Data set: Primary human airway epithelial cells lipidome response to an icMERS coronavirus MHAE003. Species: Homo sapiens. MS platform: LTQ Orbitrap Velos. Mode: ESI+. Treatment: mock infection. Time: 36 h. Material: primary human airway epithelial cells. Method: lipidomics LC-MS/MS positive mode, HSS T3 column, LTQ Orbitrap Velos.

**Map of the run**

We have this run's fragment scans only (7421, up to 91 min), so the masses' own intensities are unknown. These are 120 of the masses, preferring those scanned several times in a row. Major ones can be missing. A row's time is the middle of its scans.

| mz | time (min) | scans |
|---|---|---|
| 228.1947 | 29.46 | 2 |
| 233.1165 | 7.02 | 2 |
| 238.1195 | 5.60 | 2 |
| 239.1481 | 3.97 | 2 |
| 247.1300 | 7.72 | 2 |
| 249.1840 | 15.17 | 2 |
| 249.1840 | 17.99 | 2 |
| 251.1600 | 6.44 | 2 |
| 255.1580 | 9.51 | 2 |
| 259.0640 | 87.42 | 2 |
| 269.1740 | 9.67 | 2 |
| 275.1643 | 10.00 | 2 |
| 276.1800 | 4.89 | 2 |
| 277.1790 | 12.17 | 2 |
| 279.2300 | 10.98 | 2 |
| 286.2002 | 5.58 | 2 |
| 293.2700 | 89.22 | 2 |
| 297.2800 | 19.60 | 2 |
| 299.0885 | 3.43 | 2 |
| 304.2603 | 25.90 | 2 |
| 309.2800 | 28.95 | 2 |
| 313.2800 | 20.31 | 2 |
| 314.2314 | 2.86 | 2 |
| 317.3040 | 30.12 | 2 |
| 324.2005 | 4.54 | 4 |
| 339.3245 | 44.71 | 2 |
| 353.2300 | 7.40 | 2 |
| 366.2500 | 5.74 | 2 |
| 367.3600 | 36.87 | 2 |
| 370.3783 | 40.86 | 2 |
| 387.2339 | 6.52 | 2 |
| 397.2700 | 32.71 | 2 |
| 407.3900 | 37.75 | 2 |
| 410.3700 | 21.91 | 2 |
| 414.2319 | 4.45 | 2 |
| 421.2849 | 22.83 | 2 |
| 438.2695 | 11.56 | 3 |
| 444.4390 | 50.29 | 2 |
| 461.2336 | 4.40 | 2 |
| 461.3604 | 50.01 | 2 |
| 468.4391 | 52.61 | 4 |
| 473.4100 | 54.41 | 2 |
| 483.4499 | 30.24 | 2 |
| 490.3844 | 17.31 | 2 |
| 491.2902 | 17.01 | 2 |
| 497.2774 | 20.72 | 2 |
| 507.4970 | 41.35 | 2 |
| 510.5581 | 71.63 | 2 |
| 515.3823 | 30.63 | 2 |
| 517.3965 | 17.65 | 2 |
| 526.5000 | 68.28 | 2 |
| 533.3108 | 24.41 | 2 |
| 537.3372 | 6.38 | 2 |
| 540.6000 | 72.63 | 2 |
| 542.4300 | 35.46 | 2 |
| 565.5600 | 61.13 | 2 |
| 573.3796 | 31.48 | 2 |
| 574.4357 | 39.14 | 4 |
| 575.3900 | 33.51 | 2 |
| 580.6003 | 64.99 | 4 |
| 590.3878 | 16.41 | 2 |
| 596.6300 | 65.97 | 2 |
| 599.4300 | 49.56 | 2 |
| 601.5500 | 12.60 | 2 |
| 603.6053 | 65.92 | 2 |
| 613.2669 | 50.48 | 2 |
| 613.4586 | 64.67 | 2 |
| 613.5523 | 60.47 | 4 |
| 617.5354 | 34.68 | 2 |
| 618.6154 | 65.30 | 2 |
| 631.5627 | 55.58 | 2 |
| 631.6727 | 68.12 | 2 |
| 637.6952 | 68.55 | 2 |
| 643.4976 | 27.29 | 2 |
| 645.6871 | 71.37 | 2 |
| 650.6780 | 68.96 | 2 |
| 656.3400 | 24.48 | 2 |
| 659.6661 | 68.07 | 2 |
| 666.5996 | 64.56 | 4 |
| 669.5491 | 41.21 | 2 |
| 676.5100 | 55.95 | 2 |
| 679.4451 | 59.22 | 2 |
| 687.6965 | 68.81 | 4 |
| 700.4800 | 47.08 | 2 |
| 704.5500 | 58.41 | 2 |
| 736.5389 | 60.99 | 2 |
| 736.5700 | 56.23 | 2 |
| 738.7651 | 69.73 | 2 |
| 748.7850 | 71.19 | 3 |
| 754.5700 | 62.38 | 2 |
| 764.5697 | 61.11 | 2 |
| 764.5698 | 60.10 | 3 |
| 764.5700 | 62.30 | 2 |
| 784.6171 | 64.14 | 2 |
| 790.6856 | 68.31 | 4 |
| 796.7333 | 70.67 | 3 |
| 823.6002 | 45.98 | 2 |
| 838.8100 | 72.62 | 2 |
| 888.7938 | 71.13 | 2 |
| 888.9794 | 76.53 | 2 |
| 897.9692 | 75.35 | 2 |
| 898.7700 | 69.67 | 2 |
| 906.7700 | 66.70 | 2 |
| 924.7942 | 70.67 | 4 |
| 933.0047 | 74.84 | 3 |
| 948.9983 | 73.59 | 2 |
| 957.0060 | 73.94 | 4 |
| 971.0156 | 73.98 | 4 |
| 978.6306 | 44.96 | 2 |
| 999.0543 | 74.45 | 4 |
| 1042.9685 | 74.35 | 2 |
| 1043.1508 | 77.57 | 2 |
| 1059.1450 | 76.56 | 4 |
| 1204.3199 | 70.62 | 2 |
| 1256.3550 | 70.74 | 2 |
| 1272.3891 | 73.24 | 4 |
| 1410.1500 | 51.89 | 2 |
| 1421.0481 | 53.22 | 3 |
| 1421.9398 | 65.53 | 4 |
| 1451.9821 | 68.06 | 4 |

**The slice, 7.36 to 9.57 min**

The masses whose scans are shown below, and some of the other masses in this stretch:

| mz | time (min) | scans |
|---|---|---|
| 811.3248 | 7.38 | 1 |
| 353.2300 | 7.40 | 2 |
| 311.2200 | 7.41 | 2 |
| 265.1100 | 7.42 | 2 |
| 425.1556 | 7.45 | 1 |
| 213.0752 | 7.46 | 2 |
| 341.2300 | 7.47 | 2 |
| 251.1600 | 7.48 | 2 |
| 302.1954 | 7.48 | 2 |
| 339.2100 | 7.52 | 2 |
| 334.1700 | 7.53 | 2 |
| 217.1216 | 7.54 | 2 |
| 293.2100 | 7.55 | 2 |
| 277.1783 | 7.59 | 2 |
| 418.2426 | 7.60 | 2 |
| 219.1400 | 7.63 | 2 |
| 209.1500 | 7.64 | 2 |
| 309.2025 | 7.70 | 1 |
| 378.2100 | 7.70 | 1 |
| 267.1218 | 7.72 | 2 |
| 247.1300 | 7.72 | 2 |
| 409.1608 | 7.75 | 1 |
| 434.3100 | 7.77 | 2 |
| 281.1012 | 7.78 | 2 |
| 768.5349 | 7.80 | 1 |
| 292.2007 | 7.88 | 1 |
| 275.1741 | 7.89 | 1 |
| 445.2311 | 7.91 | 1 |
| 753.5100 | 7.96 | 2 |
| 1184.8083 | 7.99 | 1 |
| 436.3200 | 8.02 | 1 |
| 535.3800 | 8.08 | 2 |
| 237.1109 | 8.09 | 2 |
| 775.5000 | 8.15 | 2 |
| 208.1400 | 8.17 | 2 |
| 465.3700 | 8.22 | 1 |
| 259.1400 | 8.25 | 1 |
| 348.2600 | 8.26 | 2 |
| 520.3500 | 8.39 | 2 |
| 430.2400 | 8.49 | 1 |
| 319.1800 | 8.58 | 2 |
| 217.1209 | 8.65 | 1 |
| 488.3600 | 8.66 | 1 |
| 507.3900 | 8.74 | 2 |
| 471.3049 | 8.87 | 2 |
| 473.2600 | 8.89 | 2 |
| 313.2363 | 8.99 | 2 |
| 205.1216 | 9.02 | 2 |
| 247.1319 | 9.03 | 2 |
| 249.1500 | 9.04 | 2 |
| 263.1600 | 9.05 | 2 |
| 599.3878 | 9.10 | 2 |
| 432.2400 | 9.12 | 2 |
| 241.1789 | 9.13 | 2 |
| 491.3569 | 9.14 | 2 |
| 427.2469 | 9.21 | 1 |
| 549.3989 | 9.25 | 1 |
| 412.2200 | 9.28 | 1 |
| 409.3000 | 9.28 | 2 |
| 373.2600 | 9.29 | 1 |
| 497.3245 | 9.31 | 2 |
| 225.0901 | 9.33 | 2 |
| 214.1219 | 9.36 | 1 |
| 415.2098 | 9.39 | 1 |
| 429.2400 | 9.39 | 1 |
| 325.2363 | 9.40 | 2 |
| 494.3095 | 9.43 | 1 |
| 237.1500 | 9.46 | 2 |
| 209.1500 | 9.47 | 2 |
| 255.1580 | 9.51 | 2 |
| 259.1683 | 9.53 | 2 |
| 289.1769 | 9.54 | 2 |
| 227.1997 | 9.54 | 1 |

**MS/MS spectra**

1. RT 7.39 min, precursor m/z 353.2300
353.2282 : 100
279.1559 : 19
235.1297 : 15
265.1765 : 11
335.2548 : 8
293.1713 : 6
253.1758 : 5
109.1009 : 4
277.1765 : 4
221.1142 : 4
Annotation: Ion formula probably C20H33O5+. This spectrum alone may not be enough to confirm it.

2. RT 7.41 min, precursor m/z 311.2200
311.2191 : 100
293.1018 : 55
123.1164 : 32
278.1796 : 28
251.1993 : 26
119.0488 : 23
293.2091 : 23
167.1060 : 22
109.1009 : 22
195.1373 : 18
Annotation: Ion formula C18H31O4+; adduct and structure open. Confidence 0.99.
Peak assignments: m/z 311.2191 C18H31O4+ (precursor); m/z 293.2091 C18H29O3+ (loss of H2O); m/z 251.1993 C16H27O2+ (loss of C2H4O2); m/z 195.1373 C12H19O2+ (loss of C6H12O2); m/z 167.1060 C10H15O2+ (loss of C8H16O2); m/z 123.1164 C9H15+ (loss of C9H16O4); m/z 119.0488 C8H7O+; m/z 109.1009 C8H13+

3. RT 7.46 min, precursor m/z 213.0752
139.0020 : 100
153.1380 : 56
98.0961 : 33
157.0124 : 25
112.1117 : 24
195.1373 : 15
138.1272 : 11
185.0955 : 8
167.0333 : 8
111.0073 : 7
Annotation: Ion formula probably C10H13O5+. This spectrum alone may not be enough to confirm it.

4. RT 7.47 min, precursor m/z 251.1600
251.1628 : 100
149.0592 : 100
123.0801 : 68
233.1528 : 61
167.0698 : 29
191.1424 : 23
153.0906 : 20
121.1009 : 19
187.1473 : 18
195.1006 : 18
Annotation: Ion formula probably C15H23O3+. Confidence 0.79.
Peak assignments: m/z 251.1628 C15H23O3+ (precursor); m/z 233.1528 C15H21O2+ (loss of H2O); m/z 195.1006 C11H15O3+ (loss of C4H8); m/z 191.1424 C13H19O+ (loss of C2H4O2); m/z 187.1473 C14H19+ (loss of CH2O2 + H2O); m/z 167.0698 C9H11O3+ (loss of C6H12); m/z 153.0906 C9H13O2+ (loss of C6H10O); m/z 149.0592 C9H9O2+ (loss of C6H14O); m/z 123.0801 C8H11O+ (loss of C7H12O2); m/z 121.1009 C9H13+ (loss of C6H10O3)

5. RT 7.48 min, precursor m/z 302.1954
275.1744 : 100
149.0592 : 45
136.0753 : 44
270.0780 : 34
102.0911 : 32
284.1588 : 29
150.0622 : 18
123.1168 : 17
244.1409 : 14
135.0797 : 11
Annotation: Small ions: 123.1168 C9H15+. No formula scored well. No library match.

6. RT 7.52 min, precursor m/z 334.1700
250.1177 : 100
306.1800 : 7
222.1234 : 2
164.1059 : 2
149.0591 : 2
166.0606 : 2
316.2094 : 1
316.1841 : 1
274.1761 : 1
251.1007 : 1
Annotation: No formula scored well. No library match.

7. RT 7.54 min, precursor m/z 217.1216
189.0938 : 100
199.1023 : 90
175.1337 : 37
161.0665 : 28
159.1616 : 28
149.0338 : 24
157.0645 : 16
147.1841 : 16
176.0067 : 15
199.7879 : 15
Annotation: Ion formula C14H17O2+; adduct and structure open. A better scan would help confirm this. Much of the strong signal is not assigned to this ion.

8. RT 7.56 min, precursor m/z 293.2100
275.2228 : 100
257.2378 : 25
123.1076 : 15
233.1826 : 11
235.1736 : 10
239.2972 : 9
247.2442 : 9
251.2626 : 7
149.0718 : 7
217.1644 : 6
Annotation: Ion formula C18H29O3+; adduct and structure open. A better scan would help confirm this. Much of the strong signal is not assigned to this ion.

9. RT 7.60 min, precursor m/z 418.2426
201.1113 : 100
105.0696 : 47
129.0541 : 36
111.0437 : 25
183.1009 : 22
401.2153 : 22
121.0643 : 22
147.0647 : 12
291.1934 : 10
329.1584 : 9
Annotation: Ion formula C20H36NO8+; adduct and structure open. Confidence 1.00.
Peak assignments: m/z 401.2153 C20H33O8+ (loss of NH3); m/z 329.1584 C16H25O7+ (loss of C4H11NO); m/z 291.1934 C18H27O3+; m/z 201.1113 C10H17O4+; m/z 183.1009 C10H15O3+; m/z 147.0647 C6H11O4+; m/z 129.0541 C6H9O3+; m/z 121.0643 C8H9O+; m/z 111.0437 C6H7O2+; m/z 105.0696 C8H9+

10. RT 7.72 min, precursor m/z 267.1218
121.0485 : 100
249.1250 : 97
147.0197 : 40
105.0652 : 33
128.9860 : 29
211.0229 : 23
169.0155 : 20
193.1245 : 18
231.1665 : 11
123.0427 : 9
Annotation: Ion formula C14H19O5+; adduct and structure open. A better scan would help confirm this. Much of the strong signal is not assigned to this ion.

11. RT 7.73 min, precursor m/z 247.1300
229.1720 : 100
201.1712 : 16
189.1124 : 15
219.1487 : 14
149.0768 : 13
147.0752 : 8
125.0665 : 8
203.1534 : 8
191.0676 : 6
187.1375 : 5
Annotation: Ion formula C13H20NaO3+; adduct and structure open. This ion alone may not settle the call. Much of the strong signal is not assigned to this ion.

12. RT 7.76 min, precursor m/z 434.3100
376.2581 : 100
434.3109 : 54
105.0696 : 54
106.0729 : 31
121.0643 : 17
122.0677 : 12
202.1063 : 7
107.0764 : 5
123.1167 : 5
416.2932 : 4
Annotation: Small ions: 105.0696 C8H9+. No formula scored well. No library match.

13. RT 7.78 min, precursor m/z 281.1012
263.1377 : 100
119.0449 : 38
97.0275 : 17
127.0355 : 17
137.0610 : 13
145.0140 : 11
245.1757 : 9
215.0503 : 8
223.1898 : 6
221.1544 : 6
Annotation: Ion formula C14H17O6+; adduct and structure open. A better scan would help confirm this. Much of the strong signal is not assigned to this ion.

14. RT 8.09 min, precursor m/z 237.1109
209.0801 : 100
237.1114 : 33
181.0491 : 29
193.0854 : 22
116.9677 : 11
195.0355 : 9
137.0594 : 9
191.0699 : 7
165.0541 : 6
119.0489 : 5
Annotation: C13H17O4+; most likely C13H16O4 as [M+H]+. No structure assigned. Confidence 0.76.
Peak assignments: m/z 237.1114 C13H17O4+ (precursor); m/z 209.0801 C11H13O4+ (loss of C2H4); m/z 193.0854 C11H13O3+ (loss of C2H4O); m/z 191.0699 C11H11O3+ (loss of C2H6O); m/z 181.0491 C9H9O4+ (loss of C4H8); m/z 165.0541 C9H9O3+ (loss of C4H8O); m/z 137.0594 C8H9O2+ (loss of C5H8O2); m/z 119.0489 C8H7O+ (loss of C5H10O3)

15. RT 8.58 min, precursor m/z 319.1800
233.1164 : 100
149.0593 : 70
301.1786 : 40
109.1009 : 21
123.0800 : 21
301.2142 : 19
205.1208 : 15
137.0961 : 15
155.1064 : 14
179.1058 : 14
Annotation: Small ions: 109.1009 C8H13+. No formula scored well. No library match.

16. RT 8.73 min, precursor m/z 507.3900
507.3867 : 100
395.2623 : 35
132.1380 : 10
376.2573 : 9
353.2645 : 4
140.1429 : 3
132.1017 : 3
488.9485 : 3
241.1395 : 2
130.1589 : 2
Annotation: Small ions: 140.1429 C9H18N+, 132.1380 C7H18NO+. No formula scored well. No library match.

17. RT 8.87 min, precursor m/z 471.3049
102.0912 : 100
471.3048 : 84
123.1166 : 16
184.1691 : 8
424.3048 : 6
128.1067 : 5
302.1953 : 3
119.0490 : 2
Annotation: C24H43N2O7+; most likely C24H42N2O7 as [M+H]+. No structure assigned. Confidence 0.79.
Peak assignments: m/z 471.3048 C24H43N2O7+ (precursor); m/z 184.1691 C11H22NO+; m/z 128.1067 C7H14NO+; m/z 123.1166 C9H15+; m/z 102.0912 C5H12NO+

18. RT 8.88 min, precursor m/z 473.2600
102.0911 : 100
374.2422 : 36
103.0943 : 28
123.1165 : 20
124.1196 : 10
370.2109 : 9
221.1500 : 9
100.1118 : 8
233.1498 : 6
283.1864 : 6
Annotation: Small ions: 123.1165 C9H15+, 100.1118 C6H14N+. No formula scored well. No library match.

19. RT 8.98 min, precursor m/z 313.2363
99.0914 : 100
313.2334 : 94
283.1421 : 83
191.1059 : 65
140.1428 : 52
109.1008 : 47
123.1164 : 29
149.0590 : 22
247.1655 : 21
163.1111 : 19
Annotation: Small ions: 140.1428 C9H18N+, 123.1164 C9H15+, 109.1008 C8H13+, 99.0914 C5H11N2+. No formula scored well. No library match.

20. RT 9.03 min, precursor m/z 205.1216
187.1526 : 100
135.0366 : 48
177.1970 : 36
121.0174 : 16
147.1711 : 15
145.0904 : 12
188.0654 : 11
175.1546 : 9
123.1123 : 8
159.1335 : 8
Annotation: Ion formula C13H17O2+; adduct and structure open. A better scan would help confirm this. Much of the strong signal is not assigned to this ion.

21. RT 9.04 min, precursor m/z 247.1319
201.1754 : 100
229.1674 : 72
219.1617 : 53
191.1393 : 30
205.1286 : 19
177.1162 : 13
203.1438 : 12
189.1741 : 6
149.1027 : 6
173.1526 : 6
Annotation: Ion formula C15H19O3+; adduct and structure open. A better scan would help confirm this. Much of the strong signal is not assigned to this ion.

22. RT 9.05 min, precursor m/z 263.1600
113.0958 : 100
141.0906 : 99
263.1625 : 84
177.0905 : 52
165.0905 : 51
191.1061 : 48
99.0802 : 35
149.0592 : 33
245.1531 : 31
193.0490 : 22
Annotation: Ion formula C14H24NaO3+; adduct and structure open. This ion alone may not settle the call. Confidence 0.94.
Peak assignments: m/z 263.1625 C14H24NaO3+ (precursor); m/z 165.0905 C10H13O2+; m/z 141.0906 C8H13O2+ (loss of C6H11NaO); m/z 113.0958 C7H13O+ (loss of C7H11NaO2); m/z 99.0802 C6H11O+ (loss of C8H13NaO2)

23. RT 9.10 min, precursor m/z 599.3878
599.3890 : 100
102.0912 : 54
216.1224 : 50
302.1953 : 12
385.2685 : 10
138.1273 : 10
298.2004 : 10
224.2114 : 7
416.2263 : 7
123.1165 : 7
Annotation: Small ions: 138.1273 C9H16N+, 123.1165 C9H15+. Candidate ion formulas, none certain: C31H55N2O9+, score 0.10. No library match.

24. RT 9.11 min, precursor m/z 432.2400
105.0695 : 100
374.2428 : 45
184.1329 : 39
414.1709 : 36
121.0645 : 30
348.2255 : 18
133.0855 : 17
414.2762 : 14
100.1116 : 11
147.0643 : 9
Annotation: Small ions: 105.0695 C8H9+, 100.1116 C6H14N+. No formula scored well. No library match.

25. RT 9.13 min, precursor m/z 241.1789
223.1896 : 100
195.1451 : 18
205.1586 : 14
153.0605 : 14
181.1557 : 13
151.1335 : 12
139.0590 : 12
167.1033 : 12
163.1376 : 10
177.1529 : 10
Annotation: Ion formula C14H25O3+; adduct and structure open. A better scan would help confirm this. Much of the strong signal is not assigned to this ion.

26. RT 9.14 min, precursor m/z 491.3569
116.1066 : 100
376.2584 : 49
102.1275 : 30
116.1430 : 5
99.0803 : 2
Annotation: Small ions: 102.1275 C6H16N+. Candidate ion formulas, none certain: C27H47N4O4+, score 0.11. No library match.

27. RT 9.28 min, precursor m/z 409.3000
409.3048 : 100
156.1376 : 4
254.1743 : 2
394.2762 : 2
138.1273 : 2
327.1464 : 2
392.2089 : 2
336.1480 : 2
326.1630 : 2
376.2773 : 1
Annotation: Small ions: 138.1273 C9H16N+. No formula scored well. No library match.

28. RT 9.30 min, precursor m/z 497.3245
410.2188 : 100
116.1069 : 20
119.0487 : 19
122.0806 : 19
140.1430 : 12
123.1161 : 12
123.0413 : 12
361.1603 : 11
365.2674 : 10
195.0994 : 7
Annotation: Small ions: 140.1430 C9H18N+, 123.1161 C9H15+, 122.0806 C4H12NO3+. No formula scored well. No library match.

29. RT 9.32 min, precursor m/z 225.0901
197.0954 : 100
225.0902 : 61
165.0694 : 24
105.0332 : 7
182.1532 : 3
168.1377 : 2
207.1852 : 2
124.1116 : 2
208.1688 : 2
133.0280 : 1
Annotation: Tentatively methyl 2-hydroxy-2,2-diphenylacetate, COC(=O)C(O)(c1ccccc1)c1ccccc1 (C15H14O3, [M+H-H2O]+). Confidence 0.69.
Peak assignments: m/z 225.0902 C15H13O2+ (precursor); m/z 197.0954 C14H13O+ (loss of CO); m/z 165.0694 C13H9+ (loss of C2H4O2); m/z 105.0332 C7H5O+ (loss of C8H8O)
Structure candidates for C15H14O3 [M+H-H2O]+, most likely first: 69% methyl 2-hydroxy-2,2-diphenylacetate, COC(=O)C(O)(c1ccccc1)c1ccccc1; 31% other

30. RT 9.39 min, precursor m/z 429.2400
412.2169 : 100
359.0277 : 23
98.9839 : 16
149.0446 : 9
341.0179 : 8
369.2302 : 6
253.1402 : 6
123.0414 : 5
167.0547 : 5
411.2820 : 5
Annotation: Likely siloxane background ion. A better scan would help confirm this. Confidence 0.93.

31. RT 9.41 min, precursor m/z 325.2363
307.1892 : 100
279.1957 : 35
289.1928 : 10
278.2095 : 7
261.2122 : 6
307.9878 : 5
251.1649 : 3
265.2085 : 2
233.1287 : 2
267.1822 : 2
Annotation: Ion formula C19H33O4+; adduct and structure open. A better scan would help confirm this. Much of the strong signal is not assigned to this ion.

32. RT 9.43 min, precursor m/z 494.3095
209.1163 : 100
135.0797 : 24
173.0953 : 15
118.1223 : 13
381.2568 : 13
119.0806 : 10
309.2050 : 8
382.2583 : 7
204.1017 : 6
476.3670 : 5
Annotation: Tentatively CCCCOCCOCC(O)COc1ccc(C(C)(C)c2ccc(OCC(O)CO)cc2)cc1 or a related isomer (C27H40O7, [M+NH4]+). Confidence 0.52. Likely class: Benzene and substituted derivatives.
Peak assignments: m/z 382.2583 C21H36NO5+ (loss of C6H8O2); m/z 309.2050 C18H29O4+ (loss of C9H15NO3); m/z 209.1163 C12H17O3+; m/z 204.1017 C12H14NO2+; m/z 173.0953 C12H13O+; m/z 135.0797 C9H11O+
Structure candidates for C27H40O7 [M+NH4]+, most likely first: 43% CCCCOCCOCC(O)COc1ccc(C(C)(C)c2ccc(OCC(O)CO)cc2)cc1; 57% other

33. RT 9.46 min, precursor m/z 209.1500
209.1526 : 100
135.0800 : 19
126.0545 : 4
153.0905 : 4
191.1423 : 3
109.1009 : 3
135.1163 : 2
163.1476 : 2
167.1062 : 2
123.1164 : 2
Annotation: C13H21O2+; most likely C13H20O2 as [M+H]+. No structure assigned. Confidence 0.74.
Peak assignments: m/z 209.1526 C13H21O2+ (precursor); m/z 191.1423 C13H19O+ (loss of H2O); m/z 167.1062 C10H15O2+ (loss of C3H6); m/z 163.1476 C12H19+ (loss of CH2O2); m/z 153.0905 C9H13O2+ (loss of C4H8); m/z 135.1163 C10H15+ (loss of C3H6O2); m/z 135.0800 C9H11O+ (loss of C4H10O); m/z 123.1164 C9H15+ (loss of C4H6O2); m/z 109.1009 C8H13+ (loss of C5H8O2)

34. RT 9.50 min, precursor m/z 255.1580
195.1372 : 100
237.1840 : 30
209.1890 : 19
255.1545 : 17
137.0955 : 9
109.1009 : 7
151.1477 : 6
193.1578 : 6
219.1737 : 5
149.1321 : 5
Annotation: Ion formula probably C14H23O4+. This ion alone may not settle the call. Confidence 0.82.
Peak assignments: m/z 195.1372 C12H19O2+ (loss of C2H4O2); m/z 193.1578 C13H21O+ (loss of CH2O3); m/z 151.1477 C11H19+ (loss of C3H4O4); m/z 149.1321 C11H17+ (loss of C3H6O4); m/z 137.0955 C9H13O+ (loss of C5H10O3); m/z 109.1009 C8H13+ (loss of C6H10O4)

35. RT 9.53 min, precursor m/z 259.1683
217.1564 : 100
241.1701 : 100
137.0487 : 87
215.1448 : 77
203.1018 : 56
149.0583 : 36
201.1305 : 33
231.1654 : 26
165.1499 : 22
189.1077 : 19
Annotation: Ion formula probably C17H23O2+. Much of the strong signal is not assigned to this ion.

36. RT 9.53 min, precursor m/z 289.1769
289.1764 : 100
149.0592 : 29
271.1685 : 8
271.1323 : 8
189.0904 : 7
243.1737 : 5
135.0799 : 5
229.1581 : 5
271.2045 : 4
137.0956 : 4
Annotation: Losses from the precursor: H2O to 271.1685, C2H4O2 to 229.1581. Candidate ion formulas, none certain: C18H25O3+, score 0.84. Assuming C18H25O3+: peaks explained: 271.1685 C18H23O2+, 243.1737 C17H23O+, 229.1581 C16H21O+, 189.0904 C12H13O2+, 149.0592 C9H9O2+, 137.0956 C9H13O+, 135.0799 C9H11O+. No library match.

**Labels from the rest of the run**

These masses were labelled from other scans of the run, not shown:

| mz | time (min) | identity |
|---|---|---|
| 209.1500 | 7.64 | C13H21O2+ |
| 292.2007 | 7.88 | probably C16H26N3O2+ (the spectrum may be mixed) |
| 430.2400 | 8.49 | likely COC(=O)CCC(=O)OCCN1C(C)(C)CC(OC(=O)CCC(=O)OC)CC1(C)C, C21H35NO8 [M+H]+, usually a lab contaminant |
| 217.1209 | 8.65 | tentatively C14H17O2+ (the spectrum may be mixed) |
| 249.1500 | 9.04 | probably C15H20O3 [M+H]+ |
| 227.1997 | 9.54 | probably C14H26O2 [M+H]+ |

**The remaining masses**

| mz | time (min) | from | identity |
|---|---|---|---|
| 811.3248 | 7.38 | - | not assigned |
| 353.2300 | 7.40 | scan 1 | tentatively C20H33O5+ |
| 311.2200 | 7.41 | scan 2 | C18H31O4+ |
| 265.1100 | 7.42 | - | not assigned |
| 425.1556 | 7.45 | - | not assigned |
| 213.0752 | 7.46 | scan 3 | tentatively C10H13O5+ |
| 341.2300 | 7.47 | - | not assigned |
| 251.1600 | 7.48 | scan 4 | tentatively C15H23O3+ |
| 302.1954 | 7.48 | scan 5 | not assigned |
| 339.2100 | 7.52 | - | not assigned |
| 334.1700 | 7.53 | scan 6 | not assigned |
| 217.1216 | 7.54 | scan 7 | probably C14H17O2+ (the spectrum may be mixed) |
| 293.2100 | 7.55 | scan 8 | probably C18H29O3+ (the spectrum may be mixed) |
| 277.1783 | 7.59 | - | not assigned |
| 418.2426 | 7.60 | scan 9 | C20H36NO8+ |
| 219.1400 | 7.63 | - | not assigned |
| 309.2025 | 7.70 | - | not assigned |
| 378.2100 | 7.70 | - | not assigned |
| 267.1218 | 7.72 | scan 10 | probably C14H19O5+ (the spectrum may be mixed) |
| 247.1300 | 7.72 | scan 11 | probably C13H20NaO3+ (the spectrum may be mixed) |
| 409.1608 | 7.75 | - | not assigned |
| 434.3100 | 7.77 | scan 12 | not assigned |
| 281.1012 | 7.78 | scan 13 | probably C14H17O6+ (the spectrum may be mixed) |
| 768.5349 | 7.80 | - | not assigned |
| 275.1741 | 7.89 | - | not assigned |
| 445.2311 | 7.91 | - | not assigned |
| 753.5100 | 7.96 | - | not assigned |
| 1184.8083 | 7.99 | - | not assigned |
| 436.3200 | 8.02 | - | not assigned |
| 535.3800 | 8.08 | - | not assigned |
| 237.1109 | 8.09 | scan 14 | probably C13H16O4 [M+H]+ |
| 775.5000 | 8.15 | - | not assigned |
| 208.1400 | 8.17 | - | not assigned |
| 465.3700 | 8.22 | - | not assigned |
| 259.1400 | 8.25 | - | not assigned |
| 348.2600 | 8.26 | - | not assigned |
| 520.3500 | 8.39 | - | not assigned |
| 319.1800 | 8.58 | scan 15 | not assigned |
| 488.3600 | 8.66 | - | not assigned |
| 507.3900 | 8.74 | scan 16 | not assigned |
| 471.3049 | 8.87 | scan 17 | probably C24H42N2O7 [M+H]+ |
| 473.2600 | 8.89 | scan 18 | not assigned |
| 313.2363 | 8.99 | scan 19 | not assigned |
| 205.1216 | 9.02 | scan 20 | probably C13H17O2+ (the spectrum may be mixed) |
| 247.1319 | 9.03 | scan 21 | probably C15H19O3+ (the spectrum may be mixed) |
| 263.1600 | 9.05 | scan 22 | probably C14H24NaO3+ |
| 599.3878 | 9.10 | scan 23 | not assigned |
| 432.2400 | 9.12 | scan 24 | not assigned |
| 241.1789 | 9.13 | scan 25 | probably C14H25O3+ (the spectrum may be mixed) |
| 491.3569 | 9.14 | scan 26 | not assigned |
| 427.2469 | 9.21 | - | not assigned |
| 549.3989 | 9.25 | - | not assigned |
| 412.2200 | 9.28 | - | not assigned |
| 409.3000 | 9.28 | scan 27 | not assigned |
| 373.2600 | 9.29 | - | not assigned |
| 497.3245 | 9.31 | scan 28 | not assigned |
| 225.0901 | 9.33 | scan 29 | tentatively methyl 2-hydroxy-2,2-diphenylacetate, C15H14O3 [M+H-H2O]+ |
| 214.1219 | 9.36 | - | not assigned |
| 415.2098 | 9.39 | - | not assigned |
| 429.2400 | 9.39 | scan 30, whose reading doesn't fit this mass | not assigned |
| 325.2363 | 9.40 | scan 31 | probably C19H33O4+ (the spectrum may be mixed) |
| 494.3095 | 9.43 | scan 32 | tentatively CCCCOCCOCC(O)COc1ccc(C(C)(C)c2ccc(OCC(O)CO)cc2)cc1 or an isomer, C27H40O7 [M+NH4]+, usually a lab contaminant |
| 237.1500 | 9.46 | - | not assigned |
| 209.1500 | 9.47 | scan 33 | probably C13H20O2 [M+H]+ |
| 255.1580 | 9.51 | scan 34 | tentatively C14H23O4+ |
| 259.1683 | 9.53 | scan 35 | tentatively C17H23O2+ (the spectrum may be mixed) |
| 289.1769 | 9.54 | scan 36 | not assigned |